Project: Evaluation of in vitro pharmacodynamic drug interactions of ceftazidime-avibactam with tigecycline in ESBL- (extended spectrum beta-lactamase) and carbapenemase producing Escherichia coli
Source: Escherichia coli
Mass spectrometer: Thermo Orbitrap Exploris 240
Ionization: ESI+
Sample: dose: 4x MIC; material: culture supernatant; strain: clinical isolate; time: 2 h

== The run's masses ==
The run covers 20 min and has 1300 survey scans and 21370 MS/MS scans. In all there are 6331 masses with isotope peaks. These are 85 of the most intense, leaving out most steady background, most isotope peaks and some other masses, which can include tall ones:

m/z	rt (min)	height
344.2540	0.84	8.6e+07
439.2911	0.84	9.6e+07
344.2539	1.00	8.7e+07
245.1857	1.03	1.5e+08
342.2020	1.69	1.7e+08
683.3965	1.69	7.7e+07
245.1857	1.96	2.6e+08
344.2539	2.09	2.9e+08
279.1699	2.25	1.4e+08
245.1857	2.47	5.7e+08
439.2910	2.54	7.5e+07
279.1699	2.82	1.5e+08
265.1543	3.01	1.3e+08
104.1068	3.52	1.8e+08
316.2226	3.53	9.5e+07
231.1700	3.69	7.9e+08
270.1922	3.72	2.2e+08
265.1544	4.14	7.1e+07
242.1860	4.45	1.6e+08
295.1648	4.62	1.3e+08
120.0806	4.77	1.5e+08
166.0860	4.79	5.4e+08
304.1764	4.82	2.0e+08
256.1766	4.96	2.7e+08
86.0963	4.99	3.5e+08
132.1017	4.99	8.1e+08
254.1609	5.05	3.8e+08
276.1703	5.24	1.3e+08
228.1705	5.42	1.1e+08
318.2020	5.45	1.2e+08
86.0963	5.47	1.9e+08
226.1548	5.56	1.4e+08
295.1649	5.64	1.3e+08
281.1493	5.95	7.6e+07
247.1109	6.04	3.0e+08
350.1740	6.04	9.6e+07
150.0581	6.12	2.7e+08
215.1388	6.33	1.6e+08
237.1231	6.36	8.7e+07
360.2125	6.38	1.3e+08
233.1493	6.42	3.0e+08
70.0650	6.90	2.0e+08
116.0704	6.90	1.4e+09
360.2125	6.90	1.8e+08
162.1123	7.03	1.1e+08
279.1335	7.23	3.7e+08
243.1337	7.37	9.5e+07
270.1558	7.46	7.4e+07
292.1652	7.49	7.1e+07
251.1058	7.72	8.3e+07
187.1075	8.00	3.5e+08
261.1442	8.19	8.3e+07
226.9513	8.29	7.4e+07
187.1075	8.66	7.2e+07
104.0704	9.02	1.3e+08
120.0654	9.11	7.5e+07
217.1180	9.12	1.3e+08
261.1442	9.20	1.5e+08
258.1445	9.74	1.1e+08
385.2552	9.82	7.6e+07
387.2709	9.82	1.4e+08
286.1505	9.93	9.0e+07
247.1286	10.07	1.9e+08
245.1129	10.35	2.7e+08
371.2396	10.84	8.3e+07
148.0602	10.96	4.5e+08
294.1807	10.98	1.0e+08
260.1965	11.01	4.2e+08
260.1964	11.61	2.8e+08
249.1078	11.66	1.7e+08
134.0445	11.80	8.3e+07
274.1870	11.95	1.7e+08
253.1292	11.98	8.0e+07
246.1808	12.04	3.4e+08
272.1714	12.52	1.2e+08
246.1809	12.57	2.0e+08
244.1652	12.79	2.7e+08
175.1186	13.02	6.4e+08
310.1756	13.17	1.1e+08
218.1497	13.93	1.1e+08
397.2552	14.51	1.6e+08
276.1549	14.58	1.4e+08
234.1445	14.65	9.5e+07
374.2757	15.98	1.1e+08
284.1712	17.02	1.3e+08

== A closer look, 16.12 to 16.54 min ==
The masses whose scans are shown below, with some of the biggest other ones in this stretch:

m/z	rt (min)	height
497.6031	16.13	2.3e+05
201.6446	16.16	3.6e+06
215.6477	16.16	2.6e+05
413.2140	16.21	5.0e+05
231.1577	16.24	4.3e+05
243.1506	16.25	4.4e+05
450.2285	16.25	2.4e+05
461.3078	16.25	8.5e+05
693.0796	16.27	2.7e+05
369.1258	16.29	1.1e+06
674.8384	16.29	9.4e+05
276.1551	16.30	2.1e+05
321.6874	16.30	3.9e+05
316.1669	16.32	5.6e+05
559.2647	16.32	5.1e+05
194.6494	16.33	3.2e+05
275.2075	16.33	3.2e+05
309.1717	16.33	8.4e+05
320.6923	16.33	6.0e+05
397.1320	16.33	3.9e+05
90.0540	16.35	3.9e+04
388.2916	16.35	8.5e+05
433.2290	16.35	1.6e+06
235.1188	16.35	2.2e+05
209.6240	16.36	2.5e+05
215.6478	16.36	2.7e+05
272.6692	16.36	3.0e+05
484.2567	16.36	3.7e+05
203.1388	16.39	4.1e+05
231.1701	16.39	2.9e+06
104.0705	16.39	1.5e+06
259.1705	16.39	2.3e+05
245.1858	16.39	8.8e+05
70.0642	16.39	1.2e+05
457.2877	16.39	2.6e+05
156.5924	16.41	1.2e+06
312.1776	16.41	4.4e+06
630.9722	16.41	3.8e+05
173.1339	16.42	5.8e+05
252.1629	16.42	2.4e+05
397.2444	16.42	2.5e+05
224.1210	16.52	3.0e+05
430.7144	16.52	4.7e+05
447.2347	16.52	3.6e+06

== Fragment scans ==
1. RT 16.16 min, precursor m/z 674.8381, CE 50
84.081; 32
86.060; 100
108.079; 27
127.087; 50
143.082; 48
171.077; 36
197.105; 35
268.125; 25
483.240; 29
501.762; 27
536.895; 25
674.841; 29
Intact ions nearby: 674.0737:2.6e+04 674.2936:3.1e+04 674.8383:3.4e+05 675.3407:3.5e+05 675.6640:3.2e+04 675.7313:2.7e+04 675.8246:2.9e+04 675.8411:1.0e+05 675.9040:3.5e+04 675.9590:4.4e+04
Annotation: Low-mass fragments fit 86.060 C4H8NO+, 84.081 C5H10N+. Often a marker: 84.081 (lysine or pipecolate immonium); isomers are possible.

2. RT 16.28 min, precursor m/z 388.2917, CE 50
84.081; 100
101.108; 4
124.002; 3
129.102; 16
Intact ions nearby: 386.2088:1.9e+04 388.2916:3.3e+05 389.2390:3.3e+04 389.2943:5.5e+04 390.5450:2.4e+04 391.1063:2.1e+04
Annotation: Ion C18H38N5O4+, likely [M+H]+ of C18H37N5O4; structure open. Confidence 0.97.
Candidates for C18H37N5O4 [M+H]+, with the chance of each: lysylleucyllysine, CC(C)CC(NC(=O)C(N)CCCCN)C(=O)NC(CCCCN)C(=O)O: 13%; leucyllysyllysine, CC(C)CC(N)C(=O)NC(CCCCN)C(=O)NC(CCCCN)C(=O)O: 4%; lysylisoleucyllysine, CCC(C)C(NC(=O)C(N)CCCCN)C(=O)NC(CCCCN)C(=O)O: 4%; none of these: 79%
Assigned peaks: 84.081 C5H10N+; 101.108 C5H13N2+; 129.102 C6H13N2O+

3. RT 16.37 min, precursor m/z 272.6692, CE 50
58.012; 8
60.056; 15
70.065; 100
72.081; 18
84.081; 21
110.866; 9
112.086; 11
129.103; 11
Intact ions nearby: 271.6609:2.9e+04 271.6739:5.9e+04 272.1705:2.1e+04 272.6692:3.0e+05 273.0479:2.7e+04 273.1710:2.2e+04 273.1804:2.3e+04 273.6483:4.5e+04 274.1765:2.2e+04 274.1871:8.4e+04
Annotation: Low-mass fragments fit 72.081 C4H10N+, 70.065 C4H8N+. Often a marker: 70.065 (proline immonium); isomers are possible.

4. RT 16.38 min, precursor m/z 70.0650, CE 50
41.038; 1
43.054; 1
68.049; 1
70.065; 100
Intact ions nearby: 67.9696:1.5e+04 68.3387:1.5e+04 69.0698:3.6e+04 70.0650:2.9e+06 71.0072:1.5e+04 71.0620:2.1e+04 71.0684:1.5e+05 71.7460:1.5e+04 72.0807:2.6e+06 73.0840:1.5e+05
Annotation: The ion is C4H8N+. Confidence 0.99.
Assigned peaks: 41.038 C3H5+; 43.054 C3H7+; 70.065 C4H8N+ (precursor)

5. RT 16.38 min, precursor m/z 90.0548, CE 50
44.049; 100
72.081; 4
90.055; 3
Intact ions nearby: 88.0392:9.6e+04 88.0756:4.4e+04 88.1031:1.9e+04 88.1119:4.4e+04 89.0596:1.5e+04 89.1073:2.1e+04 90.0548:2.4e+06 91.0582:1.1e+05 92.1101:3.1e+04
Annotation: Tentatively Alanine, CC(N)C(=O)O (C3H7NO2, [M+H]+). Confidence 0.51. Likely class: Carboxylic acids and derivatives.
Candidates for C3H7NO2 [M+H]+, with the chance of each: Alanine, CC(N)C(=O)O: 51%; Sarcosine, CNCC(=O)O: 13%; none of these: 36%
Assigned peaks: 44.049 C2H6N+; 90.055 C3H8NO2+ (precursor)

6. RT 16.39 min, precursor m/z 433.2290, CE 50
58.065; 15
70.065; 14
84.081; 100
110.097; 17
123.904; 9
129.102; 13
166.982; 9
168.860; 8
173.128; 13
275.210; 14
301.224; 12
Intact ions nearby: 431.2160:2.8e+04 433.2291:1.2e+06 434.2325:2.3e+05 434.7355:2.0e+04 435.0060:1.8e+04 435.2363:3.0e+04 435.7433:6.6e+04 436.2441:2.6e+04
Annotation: Tentative formulas, best first: C18H33N4O8+, score 0.56. If right, neutral C18H32N4O8, [M+H]+. Under C18H33N4O8+: assigned ions: 173.128 C8H17N2O2+, 129.102 C6H13N2O+, 110.097 C7H12N+, 84.081 C5H10N+, 70.065 C4H8N+, 58.065 C3H8N+.

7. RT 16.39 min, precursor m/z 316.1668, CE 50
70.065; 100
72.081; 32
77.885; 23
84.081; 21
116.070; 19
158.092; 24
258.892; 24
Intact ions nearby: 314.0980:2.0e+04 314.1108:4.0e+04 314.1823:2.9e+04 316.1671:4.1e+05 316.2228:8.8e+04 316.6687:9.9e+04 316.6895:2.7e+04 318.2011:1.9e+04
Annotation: Low-mass fragments fit 158.092 C6H12N3O2+, 84.081 C5H10N+, 72.081 C4H10N+, 70.065 C4H8N+. Often a marker: 84.081 (lysine or pipecolate immonium), 70.065 (proline immonium); isomers are possible.

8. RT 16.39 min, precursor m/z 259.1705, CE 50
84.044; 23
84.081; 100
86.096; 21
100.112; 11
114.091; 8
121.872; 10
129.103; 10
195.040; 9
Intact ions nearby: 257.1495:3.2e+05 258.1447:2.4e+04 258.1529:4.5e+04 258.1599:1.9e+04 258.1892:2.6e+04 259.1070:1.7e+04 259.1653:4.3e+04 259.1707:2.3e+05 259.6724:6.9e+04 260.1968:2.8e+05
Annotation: Low-mass fragments fit 100.112 C6H14N+.

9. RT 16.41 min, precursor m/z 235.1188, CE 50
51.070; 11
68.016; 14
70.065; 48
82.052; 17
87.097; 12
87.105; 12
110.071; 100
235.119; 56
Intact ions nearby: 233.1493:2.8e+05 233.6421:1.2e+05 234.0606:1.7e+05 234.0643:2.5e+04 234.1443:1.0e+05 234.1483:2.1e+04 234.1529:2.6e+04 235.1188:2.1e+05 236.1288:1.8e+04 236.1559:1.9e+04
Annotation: Likely Cyclo(his-pro), O=C1C(Cc2cnc[nH]2)N=C(O)C2CCCN12 (C11H14N4O2, [M+H]+). Confidence 0.82. Likely class: Carboxylic acids and derivatives.
Candidates for C11H14N4O2 [M+H]+, with the chance of each: Cyclo(his-pro), O=C1C(Cc2cnc[nH]2)N=C(O)C2CCCN12: 82%; none of these: 18%
Assigned peaks: 70.065 C4H8N+ pyrrolinium (proline/pyrrolidine immonium); 110.071 C5H8N3+ histidine immonium; 235.119 C11H15N4O2+ (precursor)

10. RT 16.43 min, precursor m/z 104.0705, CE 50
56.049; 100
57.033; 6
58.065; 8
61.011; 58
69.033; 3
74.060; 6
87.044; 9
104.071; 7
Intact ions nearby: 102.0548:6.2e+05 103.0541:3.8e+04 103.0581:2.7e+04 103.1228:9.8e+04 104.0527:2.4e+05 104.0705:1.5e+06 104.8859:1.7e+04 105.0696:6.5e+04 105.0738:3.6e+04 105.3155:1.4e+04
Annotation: Ion C4H10NO2+, likely [M+H]+ of C4H9NO2; structure open. Confidence 0.86.
Candidates for C4H9NO2 [M+H]+, with the chance of each: (3-aminooxetan-3-yl)methanol, NC1(CO)COC1: 11%; none of these: 89%
Assigned peaks: 56.049 C3H6N+; 57.033 C3H5O+; 58.065 C3H8N+; 74.060 C3H8NO+; 87.044 C4H7O2+; 104.071 C4H10NO2+ (precursor)

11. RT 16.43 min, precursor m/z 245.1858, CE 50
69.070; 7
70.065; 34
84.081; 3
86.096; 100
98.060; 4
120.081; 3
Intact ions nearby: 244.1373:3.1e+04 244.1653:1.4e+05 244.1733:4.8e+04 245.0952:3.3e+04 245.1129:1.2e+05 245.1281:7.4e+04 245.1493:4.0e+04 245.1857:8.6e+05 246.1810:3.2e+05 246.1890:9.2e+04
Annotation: [M+H]+ of C12H24N2O3; a weak lead is H-Leu-Ile-OH, CCC(C)C(NC(=O)C(N)CC(C)C)C(=O)O or something close to it. Confidence 0.58.
Assigned peaks: 69.070 C5H9+; 70.065 C4H8N+; 86.096 C5H12N+

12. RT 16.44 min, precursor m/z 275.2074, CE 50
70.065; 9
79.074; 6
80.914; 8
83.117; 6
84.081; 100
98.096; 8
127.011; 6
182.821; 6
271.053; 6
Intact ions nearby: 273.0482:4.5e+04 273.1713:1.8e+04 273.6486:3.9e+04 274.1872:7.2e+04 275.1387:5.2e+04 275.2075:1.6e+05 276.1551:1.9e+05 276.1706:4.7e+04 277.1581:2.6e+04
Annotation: Ion C12H27N4O3+, likely [M+H]+ of C12H26N4O3; structure open. Confidence 0.78.
Assigned peaks: 70.065 C4H8N+; 84.081 C5H10N+; 98.096 C6H12N+

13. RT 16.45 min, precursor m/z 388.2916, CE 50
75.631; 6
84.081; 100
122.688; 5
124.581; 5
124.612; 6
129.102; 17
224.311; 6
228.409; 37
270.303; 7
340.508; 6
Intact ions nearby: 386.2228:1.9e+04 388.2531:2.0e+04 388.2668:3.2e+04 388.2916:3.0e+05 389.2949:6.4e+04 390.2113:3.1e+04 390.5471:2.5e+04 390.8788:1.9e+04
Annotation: Ion C18H38N5O4+, likely [M+H]+ of C18H37N5O4; structure open. A better scan would help confirm this. Confidence 0.92.
Assigned peaks: 84.081 C5H10N+; 129.102 C6H13N2O+

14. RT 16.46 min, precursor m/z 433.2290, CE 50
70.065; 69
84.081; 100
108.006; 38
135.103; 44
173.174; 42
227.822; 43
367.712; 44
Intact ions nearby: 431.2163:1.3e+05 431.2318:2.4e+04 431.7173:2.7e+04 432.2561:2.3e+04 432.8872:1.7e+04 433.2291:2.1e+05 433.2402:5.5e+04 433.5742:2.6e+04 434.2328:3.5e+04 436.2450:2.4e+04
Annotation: Tentatively O=C(O)CN1CCCN(CC(=O)O)CCN(CC(=O)O)CCCN(CC(=O)O)CC1 (C18H32N4O8, [M+H]+). Confidence 0.57.
Candidates for C18H32N4O8 [M+H]+, with the chance of each: O=C(O)CN1CCCN(CC(=O)O)CCN(CC(=O)O)CCCN(CC(=O)O)CC1: 57%; none of these: 43%
Assigned peaks: 70.065 C4H8N+; 84.081 C5H10N+

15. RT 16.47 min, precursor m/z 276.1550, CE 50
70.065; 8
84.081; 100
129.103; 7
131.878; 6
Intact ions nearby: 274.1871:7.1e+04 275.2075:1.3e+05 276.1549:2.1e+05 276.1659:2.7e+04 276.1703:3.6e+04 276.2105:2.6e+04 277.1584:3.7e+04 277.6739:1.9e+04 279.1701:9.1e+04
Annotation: [M+H]+ of C11H21N3O5; a weak lead is lysylglutamic acid, NCCCCC(N)C(=O)NC(CCC(=O)O)C(=O)O or something close to it. Confidence 0.53.
Assigned peaks: 70.065 C4H8N+; 84.081 C5H10N+; 129.103 C6H13N2O+

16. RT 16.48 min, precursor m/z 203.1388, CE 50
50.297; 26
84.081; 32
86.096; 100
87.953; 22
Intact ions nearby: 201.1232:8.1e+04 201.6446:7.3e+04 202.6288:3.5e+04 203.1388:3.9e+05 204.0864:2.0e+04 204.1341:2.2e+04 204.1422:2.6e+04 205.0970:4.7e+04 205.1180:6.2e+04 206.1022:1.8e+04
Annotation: The ion is C9H19N2O3+. Confidence 0.99.
Candidates for C9H18N2O3 [M+H]+, with the chance of each: Leu-ala, CC(C)CC(N)C(=O)NC(C)C(=O)O: 10%; Ala-Ile, CCC(C)C(NC(=O)C(C)N)C(=O)O: 4%; H-ile-ala-oh, CCC(C)C(N)C(=O)NC(C)C(=O)O: 3%; Ala-Leu, CC(C)CC(NC(=O)C(C)N)C(=O)O: 3%; none of these: 80%
Assigned peaks: 84.081 C5H10N+; 86.096 C5H12N+

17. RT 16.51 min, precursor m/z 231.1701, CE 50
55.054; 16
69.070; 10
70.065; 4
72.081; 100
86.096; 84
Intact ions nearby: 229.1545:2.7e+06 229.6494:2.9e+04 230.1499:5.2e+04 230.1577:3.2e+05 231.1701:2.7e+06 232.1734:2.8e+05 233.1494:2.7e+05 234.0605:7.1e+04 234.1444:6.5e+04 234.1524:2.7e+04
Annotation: [M+H]+ of C11H22N2O3; a weak lead is ValylIsoleucine, CCC(C)C(NC(=O)C(N)C(C)C)C(=O)O or something close to it. Confidence 0.55.
Assigned peaks: 55.054 C4H7+; 69.070 C5H9+; 70.065 C4H8N+; 72.081 C4H10N+; 86.096 C5H12N+

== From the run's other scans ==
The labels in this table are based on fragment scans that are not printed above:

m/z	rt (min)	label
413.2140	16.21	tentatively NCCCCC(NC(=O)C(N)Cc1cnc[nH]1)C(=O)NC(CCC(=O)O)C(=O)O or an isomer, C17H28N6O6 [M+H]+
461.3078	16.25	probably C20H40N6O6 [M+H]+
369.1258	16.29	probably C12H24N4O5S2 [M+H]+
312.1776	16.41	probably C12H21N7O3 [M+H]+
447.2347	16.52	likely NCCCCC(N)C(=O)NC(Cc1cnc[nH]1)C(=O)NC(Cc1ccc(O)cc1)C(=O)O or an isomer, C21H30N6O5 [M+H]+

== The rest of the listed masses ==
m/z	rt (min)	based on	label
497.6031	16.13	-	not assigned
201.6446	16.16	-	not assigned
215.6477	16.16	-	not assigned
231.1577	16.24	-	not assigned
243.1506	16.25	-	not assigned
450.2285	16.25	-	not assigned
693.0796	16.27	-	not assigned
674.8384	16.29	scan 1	not assigned
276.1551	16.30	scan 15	tentatively lysylglutamic acid or an isomer, C11H21N3O5 [M+H]+
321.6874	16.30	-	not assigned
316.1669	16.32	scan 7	not assigned
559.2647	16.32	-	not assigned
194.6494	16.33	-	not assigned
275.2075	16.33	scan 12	probably C12H26N4O3 [M+H]+
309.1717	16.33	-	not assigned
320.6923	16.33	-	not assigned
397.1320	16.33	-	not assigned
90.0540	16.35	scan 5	tentatively Alanine, C3H7NO2 [M+H]+
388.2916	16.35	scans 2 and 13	probably C18H37N5O4 [M+H]+
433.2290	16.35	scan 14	tentatively O=C(O)CN1CCCN(CC(=O)O)CCN(CC(=O)O)CCCN(CC(=O)O)CC1, C18H32N4O8 [M+H]+, usually a lab contaminant
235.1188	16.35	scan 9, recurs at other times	likely Cyclo(his-pro), C11H14N4O2 [M+H]+ (perhaps background, or a peak's tail)
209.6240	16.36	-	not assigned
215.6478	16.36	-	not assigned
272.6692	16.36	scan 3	not assigned
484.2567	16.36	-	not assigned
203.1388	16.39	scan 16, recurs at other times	C9H19N2O3+ (perhaps background, or a peak's tail)
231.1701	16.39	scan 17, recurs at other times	tentatively ValylIsoleucine or an isomer, C11H22N2O3 [M+H]+ (perhaps background, or a peak's tail)
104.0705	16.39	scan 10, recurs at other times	probably C4H9NO2 [M+H]+ (perhaps background, or a peak's tail)
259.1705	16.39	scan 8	not assigned
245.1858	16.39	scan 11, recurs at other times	tentatively H-Leu-Ile-OH or an isomer, C12H24N2O3 [M+H]+ (perhaps background, or a peak's tail)
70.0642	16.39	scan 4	C4H8N+
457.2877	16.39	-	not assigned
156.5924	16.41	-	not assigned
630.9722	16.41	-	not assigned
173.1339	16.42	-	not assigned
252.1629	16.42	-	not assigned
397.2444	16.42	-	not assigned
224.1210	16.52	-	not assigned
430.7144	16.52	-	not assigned